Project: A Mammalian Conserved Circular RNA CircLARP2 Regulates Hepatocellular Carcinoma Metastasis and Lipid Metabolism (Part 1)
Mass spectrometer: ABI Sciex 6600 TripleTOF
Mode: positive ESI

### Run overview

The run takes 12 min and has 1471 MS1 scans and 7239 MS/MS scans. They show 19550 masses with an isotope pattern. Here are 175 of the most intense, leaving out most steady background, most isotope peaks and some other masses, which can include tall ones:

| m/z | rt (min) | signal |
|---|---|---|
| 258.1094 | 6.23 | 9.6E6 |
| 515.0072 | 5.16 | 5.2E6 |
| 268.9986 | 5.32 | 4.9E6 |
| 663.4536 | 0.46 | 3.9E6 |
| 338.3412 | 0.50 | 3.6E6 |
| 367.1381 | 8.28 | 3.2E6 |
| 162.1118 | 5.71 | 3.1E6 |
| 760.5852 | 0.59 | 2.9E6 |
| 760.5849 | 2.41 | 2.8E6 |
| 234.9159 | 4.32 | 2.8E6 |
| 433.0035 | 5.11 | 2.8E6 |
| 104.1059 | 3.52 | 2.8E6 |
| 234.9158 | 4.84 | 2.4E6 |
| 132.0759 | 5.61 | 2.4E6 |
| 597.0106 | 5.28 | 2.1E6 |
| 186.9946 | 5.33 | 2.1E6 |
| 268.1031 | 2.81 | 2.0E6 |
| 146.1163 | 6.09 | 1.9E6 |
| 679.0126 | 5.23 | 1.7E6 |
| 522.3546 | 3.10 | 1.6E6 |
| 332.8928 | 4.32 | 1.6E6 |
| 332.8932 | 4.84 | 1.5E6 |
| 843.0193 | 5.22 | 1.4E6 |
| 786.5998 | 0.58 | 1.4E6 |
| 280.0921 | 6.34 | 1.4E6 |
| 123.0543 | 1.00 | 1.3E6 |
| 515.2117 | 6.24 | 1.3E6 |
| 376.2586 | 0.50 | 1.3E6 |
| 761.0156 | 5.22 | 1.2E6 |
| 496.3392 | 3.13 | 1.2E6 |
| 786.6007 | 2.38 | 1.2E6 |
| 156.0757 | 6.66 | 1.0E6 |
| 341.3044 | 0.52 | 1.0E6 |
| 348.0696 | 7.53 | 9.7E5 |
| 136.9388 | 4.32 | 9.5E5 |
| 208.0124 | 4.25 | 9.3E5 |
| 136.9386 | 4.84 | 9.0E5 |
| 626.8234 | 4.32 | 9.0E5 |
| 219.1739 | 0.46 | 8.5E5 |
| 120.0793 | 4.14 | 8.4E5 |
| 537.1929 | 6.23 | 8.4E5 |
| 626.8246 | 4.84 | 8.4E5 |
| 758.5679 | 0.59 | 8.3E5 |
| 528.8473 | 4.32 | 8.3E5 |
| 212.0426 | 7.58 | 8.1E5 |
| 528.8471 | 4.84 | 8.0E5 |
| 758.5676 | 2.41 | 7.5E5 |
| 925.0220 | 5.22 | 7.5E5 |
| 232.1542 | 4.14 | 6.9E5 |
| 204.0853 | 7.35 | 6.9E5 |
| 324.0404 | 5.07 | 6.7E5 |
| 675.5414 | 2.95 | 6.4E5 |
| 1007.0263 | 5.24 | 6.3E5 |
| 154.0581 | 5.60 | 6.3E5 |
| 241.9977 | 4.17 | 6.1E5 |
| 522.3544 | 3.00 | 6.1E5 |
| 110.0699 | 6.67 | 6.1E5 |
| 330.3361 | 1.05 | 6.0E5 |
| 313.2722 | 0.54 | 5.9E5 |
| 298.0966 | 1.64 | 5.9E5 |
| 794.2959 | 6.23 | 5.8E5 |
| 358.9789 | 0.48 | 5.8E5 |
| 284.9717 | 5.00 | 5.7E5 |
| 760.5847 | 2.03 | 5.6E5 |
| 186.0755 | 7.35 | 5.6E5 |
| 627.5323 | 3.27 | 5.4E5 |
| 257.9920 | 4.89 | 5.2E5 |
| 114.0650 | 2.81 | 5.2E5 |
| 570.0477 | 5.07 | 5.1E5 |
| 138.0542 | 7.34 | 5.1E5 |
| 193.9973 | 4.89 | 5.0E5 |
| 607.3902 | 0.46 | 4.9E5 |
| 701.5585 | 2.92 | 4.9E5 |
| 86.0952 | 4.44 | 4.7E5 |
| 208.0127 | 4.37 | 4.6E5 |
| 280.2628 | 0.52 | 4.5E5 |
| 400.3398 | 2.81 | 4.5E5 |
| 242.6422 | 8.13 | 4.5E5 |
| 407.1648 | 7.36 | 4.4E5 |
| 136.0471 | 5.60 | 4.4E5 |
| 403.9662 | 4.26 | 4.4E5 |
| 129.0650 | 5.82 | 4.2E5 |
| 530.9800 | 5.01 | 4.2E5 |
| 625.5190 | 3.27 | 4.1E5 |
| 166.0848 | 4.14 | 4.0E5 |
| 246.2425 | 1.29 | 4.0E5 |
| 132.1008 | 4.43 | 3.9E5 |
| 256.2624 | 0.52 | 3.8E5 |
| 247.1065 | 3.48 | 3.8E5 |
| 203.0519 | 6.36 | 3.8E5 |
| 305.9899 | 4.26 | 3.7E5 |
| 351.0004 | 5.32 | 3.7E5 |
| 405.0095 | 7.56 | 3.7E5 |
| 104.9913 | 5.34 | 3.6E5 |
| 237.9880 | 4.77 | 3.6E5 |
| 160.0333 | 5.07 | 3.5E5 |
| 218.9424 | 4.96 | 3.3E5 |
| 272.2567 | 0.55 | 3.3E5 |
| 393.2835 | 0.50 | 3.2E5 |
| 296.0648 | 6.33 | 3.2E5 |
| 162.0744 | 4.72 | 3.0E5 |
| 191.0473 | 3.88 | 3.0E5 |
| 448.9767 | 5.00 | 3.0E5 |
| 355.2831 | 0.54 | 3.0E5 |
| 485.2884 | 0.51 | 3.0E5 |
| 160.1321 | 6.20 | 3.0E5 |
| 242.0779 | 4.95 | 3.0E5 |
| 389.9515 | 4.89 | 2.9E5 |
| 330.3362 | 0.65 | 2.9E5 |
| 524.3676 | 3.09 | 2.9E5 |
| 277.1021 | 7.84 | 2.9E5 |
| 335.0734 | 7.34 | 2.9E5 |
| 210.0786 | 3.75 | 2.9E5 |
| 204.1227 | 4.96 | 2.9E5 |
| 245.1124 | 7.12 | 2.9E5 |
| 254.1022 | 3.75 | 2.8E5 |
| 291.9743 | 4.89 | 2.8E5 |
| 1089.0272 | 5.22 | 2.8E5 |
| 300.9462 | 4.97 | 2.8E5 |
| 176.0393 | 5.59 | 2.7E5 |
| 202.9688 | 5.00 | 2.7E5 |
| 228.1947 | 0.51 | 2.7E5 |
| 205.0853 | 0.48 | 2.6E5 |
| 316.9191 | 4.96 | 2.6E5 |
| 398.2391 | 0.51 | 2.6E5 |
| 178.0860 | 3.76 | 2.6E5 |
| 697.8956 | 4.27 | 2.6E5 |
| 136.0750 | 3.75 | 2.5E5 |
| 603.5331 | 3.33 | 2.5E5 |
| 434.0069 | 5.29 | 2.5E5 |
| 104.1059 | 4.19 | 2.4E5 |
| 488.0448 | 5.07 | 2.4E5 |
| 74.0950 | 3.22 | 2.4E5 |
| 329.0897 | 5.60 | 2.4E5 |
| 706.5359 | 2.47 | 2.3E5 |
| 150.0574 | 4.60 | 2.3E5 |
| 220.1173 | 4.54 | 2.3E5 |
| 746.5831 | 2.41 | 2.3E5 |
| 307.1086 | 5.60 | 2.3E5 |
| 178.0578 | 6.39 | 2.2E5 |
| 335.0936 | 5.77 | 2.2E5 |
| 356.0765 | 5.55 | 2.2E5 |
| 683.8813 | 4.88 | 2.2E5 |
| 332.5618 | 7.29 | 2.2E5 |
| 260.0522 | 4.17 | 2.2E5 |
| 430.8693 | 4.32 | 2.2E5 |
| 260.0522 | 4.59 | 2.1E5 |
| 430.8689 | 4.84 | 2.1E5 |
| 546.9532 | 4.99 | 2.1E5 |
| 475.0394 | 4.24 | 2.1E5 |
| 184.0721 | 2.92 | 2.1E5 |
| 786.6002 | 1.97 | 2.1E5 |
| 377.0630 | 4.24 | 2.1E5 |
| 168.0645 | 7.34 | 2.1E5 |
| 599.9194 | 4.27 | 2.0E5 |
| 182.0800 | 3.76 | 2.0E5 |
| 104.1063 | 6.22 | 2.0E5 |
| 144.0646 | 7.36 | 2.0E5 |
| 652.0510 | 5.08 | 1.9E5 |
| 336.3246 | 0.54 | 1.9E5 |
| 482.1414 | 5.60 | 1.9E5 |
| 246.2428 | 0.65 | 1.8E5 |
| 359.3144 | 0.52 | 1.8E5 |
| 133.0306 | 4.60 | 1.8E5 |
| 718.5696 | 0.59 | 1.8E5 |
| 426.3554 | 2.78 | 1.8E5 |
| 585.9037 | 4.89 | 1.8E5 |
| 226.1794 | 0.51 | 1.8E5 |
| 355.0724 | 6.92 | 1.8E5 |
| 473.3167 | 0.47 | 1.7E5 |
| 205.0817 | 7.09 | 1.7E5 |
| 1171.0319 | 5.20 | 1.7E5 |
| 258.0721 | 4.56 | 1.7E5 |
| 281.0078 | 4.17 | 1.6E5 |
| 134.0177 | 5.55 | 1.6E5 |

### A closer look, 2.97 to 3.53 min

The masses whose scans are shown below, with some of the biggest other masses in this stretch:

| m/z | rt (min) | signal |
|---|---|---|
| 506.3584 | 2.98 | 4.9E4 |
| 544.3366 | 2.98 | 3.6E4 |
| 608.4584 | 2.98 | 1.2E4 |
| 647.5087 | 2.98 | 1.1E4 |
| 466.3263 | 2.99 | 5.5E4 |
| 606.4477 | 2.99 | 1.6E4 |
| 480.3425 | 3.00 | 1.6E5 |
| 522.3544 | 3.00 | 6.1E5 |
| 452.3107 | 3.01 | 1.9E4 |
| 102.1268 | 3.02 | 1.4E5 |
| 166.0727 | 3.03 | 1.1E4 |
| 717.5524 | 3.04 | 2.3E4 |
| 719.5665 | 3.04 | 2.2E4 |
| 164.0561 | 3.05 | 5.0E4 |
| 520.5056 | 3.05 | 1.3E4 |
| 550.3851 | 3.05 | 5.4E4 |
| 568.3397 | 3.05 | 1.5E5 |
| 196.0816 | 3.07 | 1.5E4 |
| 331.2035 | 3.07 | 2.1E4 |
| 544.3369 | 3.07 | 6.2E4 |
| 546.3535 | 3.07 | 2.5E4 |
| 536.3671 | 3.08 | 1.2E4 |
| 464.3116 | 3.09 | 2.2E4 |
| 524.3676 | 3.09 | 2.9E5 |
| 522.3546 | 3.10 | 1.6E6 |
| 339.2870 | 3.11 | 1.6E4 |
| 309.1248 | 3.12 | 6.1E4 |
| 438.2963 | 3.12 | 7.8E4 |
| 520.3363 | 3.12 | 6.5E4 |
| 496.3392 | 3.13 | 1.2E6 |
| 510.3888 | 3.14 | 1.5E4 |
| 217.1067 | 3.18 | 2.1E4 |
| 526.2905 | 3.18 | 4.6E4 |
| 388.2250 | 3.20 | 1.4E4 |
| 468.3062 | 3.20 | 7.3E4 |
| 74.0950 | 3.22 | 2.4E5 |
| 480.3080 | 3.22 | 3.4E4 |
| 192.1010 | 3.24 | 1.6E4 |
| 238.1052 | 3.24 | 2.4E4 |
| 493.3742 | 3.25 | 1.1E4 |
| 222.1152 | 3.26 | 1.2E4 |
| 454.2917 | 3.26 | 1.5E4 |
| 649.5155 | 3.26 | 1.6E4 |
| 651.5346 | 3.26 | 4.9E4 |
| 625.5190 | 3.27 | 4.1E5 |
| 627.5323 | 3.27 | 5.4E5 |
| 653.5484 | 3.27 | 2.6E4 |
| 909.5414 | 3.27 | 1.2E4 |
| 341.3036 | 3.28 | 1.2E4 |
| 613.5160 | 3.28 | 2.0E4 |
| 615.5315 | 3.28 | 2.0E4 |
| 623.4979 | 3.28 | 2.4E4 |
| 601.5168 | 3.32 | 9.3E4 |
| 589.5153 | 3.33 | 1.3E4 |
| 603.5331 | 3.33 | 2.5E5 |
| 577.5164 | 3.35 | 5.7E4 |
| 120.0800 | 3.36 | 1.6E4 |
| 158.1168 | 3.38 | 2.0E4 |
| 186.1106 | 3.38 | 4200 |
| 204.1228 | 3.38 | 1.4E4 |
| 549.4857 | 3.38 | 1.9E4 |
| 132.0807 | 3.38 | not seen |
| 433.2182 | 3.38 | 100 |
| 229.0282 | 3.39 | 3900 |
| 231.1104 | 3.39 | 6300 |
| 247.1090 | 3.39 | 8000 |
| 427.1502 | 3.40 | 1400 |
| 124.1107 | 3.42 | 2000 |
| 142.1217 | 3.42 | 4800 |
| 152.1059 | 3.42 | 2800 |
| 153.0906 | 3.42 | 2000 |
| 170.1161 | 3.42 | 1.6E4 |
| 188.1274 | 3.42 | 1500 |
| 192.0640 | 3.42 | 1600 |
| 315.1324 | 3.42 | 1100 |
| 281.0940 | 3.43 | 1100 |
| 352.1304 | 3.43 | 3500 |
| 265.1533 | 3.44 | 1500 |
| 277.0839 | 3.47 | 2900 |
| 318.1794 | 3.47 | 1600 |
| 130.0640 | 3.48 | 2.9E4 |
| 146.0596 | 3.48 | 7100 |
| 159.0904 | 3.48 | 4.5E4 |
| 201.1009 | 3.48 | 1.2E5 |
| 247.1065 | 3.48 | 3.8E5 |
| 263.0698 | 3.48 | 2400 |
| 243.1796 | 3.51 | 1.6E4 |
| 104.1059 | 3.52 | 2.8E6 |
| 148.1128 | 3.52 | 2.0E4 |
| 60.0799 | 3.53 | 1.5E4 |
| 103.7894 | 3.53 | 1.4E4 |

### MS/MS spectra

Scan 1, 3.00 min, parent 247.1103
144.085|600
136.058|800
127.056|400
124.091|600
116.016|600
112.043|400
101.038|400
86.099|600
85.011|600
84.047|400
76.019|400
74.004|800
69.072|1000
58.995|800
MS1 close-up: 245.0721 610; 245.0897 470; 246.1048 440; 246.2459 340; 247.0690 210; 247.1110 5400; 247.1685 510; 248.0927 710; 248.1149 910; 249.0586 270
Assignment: No formula scored well. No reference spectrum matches.

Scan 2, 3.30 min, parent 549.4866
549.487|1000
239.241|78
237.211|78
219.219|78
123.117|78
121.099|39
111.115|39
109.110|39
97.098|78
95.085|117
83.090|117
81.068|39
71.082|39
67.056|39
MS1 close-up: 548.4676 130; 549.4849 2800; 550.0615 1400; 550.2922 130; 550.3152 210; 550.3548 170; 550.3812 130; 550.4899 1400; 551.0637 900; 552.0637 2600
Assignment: Tentative composition C35H65O4+. This scan alone may not settle the call.

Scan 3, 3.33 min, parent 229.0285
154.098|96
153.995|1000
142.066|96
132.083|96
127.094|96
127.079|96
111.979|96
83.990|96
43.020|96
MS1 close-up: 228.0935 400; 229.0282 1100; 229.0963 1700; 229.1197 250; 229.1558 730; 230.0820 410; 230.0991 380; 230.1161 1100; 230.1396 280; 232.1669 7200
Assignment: Likely formula C8H8N2O4S ([M+H]+, ion C8H9N2O4S+). Likely class: Carboxylic acids and derivatives. This scan alone may not settle the call. The spectrum may be mixed.
Annotated peaks:
- 153.995: C6H4NO2S+
- 83.990: C3H2NS+

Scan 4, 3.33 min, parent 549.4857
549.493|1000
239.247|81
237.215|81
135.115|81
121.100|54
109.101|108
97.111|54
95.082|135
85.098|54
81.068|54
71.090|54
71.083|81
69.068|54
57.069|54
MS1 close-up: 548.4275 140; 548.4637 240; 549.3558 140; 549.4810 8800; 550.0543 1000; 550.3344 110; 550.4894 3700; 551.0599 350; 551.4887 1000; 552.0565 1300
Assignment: By mass alone: 57.069 C4H9+. No formula scored well. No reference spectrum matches.

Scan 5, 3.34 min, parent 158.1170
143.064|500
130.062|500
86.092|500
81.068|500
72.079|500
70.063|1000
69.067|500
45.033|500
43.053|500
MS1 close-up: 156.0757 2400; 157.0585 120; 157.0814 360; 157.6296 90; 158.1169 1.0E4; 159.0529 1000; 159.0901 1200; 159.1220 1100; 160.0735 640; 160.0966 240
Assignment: The ion is C8H16NO2+. Much of the strong signal is not assigned to this ion.

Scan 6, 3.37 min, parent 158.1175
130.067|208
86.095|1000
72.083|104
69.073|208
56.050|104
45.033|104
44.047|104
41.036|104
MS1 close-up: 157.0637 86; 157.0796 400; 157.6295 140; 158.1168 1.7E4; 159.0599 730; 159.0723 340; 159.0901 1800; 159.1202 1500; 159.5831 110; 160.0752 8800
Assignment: Tentative composition C8H16NO2+. This scan alone may not settle the call. Much of the strong signal is not assigned to this ion.

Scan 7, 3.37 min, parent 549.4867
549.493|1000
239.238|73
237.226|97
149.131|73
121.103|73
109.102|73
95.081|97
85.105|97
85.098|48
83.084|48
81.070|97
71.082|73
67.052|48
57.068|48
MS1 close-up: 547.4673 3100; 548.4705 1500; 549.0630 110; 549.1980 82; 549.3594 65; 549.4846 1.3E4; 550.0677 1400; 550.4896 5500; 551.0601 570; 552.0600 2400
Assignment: By mass alone: 109.102 C8H13+, 81.070 C6H9+. No formula scored well. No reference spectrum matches.

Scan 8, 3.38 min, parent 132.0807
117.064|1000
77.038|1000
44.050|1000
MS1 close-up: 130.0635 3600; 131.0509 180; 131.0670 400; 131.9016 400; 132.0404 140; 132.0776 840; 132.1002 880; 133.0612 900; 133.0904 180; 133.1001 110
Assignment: Tentative composition C9H10N+.
Annotated peaks:
- 77.038: C6H5+
- 44.050: C2H6N+

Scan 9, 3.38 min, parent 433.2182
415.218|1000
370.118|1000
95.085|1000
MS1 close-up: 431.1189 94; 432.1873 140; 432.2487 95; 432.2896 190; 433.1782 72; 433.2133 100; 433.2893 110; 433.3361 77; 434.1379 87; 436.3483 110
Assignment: Tentative composition C22H34NaO7+. Much of the strong signal is not assigned to this ion.

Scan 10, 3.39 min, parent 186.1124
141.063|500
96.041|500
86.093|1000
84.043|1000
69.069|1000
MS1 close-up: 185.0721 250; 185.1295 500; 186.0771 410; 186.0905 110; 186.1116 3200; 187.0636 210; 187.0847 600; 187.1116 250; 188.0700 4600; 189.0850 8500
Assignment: Tentative composition C9H16NO3+.
Annotated peaks:
- 84.043: C4H6NO+
- 69.069: C5H9+

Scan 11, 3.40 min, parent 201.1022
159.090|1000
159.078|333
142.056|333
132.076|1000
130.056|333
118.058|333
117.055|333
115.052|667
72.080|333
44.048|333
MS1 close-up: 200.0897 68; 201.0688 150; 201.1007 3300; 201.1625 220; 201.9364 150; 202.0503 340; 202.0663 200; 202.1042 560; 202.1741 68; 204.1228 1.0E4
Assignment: The ion is C12H13N2O+. This scan alone may not settle the call. Much of the strong signal is not assigned to this ion.

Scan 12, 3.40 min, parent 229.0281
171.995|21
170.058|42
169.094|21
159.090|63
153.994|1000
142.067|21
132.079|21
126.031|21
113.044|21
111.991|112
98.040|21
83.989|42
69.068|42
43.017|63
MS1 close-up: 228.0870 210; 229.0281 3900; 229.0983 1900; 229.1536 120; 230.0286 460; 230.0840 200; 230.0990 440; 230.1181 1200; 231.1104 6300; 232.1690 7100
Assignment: Tentative composition C8H9N2O4S+. This scan alone may not settle the call. Much of the strong signal is not assigned to this ion.

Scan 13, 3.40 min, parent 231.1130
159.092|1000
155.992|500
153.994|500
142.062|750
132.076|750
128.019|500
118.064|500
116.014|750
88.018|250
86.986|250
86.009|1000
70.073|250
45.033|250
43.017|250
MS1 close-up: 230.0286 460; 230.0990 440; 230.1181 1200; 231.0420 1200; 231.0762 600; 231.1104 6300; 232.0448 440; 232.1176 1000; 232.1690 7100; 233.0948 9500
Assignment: Tentative composition C13H15N2O2+. The call may need more than this one scan. Much of the strong signal is not assigned to this ion.

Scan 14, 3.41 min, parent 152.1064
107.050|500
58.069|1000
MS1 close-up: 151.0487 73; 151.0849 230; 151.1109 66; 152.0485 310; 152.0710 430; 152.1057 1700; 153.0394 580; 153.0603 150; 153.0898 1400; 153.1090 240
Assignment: Tentative composition C9H14NO+. This ion alone may not settle the call. Much of the strong signal is not assigned to this ion.

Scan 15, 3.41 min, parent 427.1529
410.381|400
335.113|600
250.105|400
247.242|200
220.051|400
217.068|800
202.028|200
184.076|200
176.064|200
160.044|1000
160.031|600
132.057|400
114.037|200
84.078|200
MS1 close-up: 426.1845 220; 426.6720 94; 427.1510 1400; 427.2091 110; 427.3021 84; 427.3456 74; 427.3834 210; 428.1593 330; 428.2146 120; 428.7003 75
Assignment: Ranked ion formulas (unconfirmed): C19H27N2O7S+, score 0.11. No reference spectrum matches.

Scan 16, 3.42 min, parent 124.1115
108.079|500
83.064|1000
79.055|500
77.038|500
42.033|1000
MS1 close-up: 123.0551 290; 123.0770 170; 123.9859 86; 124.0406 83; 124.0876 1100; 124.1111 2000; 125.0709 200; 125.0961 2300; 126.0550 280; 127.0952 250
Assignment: The ion is C8H14N+.

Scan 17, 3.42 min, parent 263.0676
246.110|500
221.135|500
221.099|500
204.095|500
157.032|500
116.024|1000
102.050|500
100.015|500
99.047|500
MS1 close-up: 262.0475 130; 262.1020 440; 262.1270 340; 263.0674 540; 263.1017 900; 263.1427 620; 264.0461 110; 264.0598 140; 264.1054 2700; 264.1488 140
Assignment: The ion is C9H15N2O5S+. This scan alone may not settle the call. The spectrum may be mixed.

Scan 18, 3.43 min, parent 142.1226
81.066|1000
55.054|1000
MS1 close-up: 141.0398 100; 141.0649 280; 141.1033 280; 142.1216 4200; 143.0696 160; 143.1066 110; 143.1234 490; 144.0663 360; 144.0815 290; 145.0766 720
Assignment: Tentative composition C8H16NO+. This scan alone may not settle the call.
Annotated peaks:
- 55.054: C4H7+

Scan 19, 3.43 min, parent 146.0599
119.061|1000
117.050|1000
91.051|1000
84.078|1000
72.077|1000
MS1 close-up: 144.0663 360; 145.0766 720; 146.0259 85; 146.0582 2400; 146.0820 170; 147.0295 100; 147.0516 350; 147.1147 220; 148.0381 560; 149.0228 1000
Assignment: The ion is C9H8NO+. This scan alone may not settle the call. Much of the strong signal is not assigned to this ion.

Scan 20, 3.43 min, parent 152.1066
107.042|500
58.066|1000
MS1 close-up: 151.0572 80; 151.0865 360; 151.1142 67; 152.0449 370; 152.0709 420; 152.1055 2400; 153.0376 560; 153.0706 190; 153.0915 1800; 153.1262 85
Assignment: Tentative composition C9H14NO+. This ion alone may not settle the call.
Annotated peaks:
- 58.066: C3H8N+

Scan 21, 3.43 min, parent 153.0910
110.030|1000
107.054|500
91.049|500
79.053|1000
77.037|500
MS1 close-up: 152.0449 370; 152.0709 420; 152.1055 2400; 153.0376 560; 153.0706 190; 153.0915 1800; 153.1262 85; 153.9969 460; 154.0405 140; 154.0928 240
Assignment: Tentative composition C9H13O2+. Much of the strong signal is not assigned to this ion.

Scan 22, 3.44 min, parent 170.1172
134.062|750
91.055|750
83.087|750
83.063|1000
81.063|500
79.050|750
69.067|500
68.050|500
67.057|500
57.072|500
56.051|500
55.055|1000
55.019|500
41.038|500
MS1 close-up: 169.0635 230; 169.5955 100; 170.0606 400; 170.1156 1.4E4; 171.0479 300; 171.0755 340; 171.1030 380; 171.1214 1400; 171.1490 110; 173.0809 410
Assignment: Tentative composition C9H16NO2+. This scan alone may not settle the call. Much of the strong signal is not assigned to this ion.

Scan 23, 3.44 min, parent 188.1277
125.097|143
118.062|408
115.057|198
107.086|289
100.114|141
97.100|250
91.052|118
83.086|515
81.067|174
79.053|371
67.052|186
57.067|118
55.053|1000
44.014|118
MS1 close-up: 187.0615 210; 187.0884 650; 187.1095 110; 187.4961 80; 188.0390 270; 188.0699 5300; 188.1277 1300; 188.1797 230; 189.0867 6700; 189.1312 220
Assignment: The ion is C9H18NO3+. Much of the strong signal is not assigned to this ion. The spectrum may be mixed.

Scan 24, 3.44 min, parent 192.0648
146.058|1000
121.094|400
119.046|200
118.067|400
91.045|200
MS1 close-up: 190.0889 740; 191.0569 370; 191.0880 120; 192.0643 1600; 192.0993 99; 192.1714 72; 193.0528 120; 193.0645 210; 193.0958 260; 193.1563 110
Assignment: Tentative composition C10H10NO3+. The call may need more than this one scan.

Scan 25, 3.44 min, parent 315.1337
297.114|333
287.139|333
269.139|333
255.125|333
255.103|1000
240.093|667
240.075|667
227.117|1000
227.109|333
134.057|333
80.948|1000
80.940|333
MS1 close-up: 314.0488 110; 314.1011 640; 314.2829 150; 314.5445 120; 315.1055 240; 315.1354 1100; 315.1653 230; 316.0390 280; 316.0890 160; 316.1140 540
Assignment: Tentative composition C17H19N2O4+. The call may need more than this one scan.

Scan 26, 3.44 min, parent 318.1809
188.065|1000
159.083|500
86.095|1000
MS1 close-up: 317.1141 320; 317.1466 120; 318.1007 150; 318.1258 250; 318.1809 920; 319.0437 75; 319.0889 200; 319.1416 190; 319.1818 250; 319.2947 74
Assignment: Tentative composition C17H24N3O3+. Much of the strong signal is not assigned to this ion.

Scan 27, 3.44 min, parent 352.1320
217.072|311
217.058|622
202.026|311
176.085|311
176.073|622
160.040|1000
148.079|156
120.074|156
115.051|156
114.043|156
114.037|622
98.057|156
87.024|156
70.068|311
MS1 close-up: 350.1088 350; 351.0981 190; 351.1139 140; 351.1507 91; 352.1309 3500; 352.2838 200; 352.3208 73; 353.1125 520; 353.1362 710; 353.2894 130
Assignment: The ion is C16H22N3O4S+. This scan alone may not settle the call.
Chance of each structure:
- Penicillin G, CC1(C)SC2C(NC(=O)Cc3ccccc3)C(=O)N2C1C(=O)O as [M+NH4]+, p=0.27
- Epicillin, CC1(C)SC2C(NC(=O)C(N)C3=CCC=CC3)C(=O)N2C1C(=O)O as [M+H]+, p=0.19
- other, p=0.54
Annotated peaks:
- 176.085: C6H14N3OS+
- 176.073: C7H14NO2S+
- 160.040: C9H6NO2+
- 148.079: C6H14NOS+
- 115.051: C4H7N2O2+
- 114.037: C5H8NS+

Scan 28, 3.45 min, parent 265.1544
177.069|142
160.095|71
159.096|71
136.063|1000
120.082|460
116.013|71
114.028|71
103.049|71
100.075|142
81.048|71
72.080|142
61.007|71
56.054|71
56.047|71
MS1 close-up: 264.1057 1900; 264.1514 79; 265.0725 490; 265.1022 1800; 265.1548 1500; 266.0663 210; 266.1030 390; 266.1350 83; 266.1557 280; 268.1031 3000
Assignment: The ion is C14H21N2O3+. This scan alone may not settle the call. The spectrum may be mixed.
Annotated peaks:
- 160.095: C7H14NO3+
- 120.082: C8H10N+
- 103.049: C3H7N2O2+
- 100.075: C5H10NO+
- 72.080: C4H10N+

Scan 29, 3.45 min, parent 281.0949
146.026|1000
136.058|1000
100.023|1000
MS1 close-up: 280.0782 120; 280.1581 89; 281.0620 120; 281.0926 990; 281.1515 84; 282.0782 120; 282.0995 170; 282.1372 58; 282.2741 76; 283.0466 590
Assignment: Tentative composition C13H17N2O3S+. This scan alone may not settle the call. Much of the strong signal is not assigned to this ion.

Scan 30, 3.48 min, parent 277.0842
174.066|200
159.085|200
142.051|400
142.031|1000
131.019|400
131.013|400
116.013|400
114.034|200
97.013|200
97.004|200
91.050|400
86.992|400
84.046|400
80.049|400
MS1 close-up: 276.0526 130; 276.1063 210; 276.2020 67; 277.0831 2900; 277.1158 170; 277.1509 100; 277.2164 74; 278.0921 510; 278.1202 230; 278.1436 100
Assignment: By mass alone: 84.046 C4H6NO+, 80.049 C5H6N+. Often a marker: 84.046 (glutamate or glutamine fragment); isomers are possible. No formula scored well. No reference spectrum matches.

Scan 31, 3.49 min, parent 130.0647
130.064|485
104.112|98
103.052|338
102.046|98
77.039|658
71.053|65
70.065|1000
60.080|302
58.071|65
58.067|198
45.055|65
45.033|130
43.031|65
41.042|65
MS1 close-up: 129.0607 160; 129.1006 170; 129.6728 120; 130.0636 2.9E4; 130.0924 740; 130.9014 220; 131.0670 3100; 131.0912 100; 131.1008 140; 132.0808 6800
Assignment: The ion is C9H8N+. This scan alone may not settle the call.

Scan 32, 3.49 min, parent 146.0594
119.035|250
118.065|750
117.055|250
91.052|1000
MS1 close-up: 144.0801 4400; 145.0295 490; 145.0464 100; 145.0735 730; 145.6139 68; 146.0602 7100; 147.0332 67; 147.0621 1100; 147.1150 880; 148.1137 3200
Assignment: The ion is C9H8NO+. This scan alone may not settle the call. Much of the strong signal is not assigned to this ion.

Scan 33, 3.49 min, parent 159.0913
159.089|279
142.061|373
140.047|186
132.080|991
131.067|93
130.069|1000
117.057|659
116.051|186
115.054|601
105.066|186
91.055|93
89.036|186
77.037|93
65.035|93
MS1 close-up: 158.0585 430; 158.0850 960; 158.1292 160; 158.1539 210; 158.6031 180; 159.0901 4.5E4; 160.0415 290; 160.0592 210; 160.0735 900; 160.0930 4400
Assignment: Comes out with scan 11, whose fragments include this mass, so it may be a piece formed before the scan. From this scan alone: The ion is C10H11N2+. May be an in-source fragment.
Annotated peaks:
- 132.080: C9H10N+
- 115.054: C9H7+
- 91.055: C7H7+

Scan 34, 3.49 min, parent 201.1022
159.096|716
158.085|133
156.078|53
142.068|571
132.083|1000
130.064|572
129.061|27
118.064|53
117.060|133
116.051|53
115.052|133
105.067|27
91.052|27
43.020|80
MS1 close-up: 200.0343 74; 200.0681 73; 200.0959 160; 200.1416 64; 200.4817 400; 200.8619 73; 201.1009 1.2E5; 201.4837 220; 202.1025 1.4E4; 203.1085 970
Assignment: The ion is C12H13N2O+. This scan alone may not settle the call. Much of the strong signal is not assigned to this ion.

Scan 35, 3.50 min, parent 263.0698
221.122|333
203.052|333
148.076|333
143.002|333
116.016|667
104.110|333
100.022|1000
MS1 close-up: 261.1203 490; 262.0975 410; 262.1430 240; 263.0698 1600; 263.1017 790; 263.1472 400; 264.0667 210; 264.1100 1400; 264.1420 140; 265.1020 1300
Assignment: Likely formula C9H14N2O5S ([M+H]+, ion C9H15N2O5S+). Likely class: Carboxylic acids and derivatives. This scan alone may not settle the call.
Annotated peaks:
- 143.002: C2H7O5S+
- 116.016: C4H6NOS+
- 100.022: C4H6NS+

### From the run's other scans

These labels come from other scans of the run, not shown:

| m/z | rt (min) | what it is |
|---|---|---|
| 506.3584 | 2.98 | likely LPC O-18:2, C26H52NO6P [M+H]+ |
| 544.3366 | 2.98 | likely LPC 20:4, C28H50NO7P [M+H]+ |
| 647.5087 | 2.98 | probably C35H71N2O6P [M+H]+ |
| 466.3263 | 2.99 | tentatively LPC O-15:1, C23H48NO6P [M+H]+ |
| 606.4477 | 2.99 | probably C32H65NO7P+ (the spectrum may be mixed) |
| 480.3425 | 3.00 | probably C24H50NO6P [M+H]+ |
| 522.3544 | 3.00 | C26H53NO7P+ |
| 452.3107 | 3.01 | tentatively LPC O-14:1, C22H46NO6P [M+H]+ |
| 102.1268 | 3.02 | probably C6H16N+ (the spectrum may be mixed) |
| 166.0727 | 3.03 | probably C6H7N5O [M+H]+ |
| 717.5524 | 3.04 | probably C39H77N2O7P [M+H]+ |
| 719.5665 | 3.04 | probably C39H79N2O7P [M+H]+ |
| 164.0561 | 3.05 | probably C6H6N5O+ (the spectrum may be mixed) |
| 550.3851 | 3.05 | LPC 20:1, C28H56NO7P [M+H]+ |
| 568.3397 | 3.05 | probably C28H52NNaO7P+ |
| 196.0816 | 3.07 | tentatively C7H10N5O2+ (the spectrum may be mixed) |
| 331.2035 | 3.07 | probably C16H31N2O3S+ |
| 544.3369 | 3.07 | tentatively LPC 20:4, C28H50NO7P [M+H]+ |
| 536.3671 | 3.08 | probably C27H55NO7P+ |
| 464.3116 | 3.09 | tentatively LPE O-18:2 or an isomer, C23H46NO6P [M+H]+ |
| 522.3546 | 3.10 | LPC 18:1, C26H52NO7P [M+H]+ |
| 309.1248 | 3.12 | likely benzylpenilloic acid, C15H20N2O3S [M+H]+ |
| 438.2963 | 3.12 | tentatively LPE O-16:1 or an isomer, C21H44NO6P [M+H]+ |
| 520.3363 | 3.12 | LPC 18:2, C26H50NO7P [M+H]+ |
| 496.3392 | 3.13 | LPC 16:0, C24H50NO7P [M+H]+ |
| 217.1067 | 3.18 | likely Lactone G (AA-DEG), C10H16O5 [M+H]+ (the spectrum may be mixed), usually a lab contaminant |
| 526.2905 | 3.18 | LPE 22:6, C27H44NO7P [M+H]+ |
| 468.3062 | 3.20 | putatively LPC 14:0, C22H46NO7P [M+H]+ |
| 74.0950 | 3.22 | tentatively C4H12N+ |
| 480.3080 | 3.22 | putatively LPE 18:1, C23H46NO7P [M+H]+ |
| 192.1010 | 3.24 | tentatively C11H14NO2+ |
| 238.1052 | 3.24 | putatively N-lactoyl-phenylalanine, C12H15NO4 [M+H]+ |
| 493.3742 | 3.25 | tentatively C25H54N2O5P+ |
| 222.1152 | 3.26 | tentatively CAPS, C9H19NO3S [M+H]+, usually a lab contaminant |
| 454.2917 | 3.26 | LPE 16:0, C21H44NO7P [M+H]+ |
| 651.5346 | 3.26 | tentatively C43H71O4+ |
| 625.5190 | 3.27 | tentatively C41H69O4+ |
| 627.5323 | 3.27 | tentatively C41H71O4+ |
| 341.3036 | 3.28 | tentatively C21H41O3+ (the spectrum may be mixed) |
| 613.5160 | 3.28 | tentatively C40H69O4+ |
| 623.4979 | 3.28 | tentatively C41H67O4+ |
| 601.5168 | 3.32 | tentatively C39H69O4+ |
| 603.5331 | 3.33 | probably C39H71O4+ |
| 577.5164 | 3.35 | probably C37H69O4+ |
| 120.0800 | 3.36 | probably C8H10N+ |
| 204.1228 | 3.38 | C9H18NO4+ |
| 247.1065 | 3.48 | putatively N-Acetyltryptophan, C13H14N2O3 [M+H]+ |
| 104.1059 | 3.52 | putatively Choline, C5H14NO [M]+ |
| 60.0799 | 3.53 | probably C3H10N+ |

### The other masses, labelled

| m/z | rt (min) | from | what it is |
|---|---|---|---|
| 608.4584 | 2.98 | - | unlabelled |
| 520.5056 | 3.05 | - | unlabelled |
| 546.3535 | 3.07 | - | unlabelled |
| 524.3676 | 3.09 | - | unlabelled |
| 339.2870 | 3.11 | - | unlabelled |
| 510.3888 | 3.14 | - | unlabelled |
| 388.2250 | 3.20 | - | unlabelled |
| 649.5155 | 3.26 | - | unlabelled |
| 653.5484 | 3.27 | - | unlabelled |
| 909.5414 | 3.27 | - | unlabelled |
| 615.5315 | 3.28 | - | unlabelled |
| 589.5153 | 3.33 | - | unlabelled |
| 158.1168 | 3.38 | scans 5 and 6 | probably C8H16NO2+ (the spectrum may be mixed) |
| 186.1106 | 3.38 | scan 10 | tentatively C9H16NO3+ |
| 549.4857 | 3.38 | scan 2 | tentatively C35H65O4+ |
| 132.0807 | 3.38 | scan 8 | tentatively C9H10N+ (not in the survey scan, so doubtful) |
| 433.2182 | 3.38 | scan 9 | tentatively C22H34NaO7+ (the spectrum may be mixed) |
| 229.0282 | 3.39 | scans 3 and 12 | probably C8H8N2O4S [M+H]+ (the spectrum may be mixed) |
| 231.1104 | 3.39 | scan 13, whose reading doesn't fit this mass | unlabelled |
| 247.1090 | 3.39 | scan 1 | unlabelled |
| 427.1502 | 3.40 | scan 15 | unlabelled |
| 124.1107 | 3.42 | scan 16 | probably C8H14N+ |
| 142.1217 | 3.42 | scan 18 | tentatively C8H16NO+ |
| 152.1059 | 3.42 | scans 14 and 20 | tentatively C9H14NO+ (the spectrum may be mixed) |
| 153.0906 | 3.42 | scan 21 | tentatively C9H13O2+ (the spectrum may be mixed) |
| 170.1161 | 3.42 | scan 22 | tentatively C9H16NO2+ (the spectrum may be mixed) |
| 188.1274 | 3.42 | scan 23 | probably C9H18NO3+ (the spectrum may be mixed) |
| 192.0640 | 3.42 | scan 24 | tentatively C10H10NO3+ |
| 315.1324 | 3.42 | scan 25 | tentatively C17H19N2O4+ |
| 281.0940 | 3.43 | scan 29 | tentatively C13H17N2O3S+ (the spectrum may be mixed) |
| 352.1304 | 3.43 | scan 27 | probably C16H22N3O4S+ |
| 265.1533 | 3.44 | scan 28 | probably C14H21N2O3+ (the spectrum may be mixed) |
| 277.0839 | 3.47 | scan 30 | unlabelled |
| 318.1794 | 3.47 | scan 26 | tentatively C17H24N3O3+ (the spectrum may be mixed) |
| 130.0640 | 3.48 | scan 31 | probably C9H8N+ |
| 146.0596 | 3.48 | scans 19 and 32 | probably C9H8NO+ (the spectrum may be mixed) |
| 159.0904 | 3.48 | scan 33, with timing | C10H11N2+, probably an in-source fragment of the molecule that gives 201.1009 (C12H13N2O+) |
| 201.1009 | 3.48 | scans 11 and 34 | probably C12H13N2O+ (the spectrum may be mixed) |
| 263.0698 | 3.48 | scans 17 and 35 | probably C9H14N2O5S [M+H]+ |
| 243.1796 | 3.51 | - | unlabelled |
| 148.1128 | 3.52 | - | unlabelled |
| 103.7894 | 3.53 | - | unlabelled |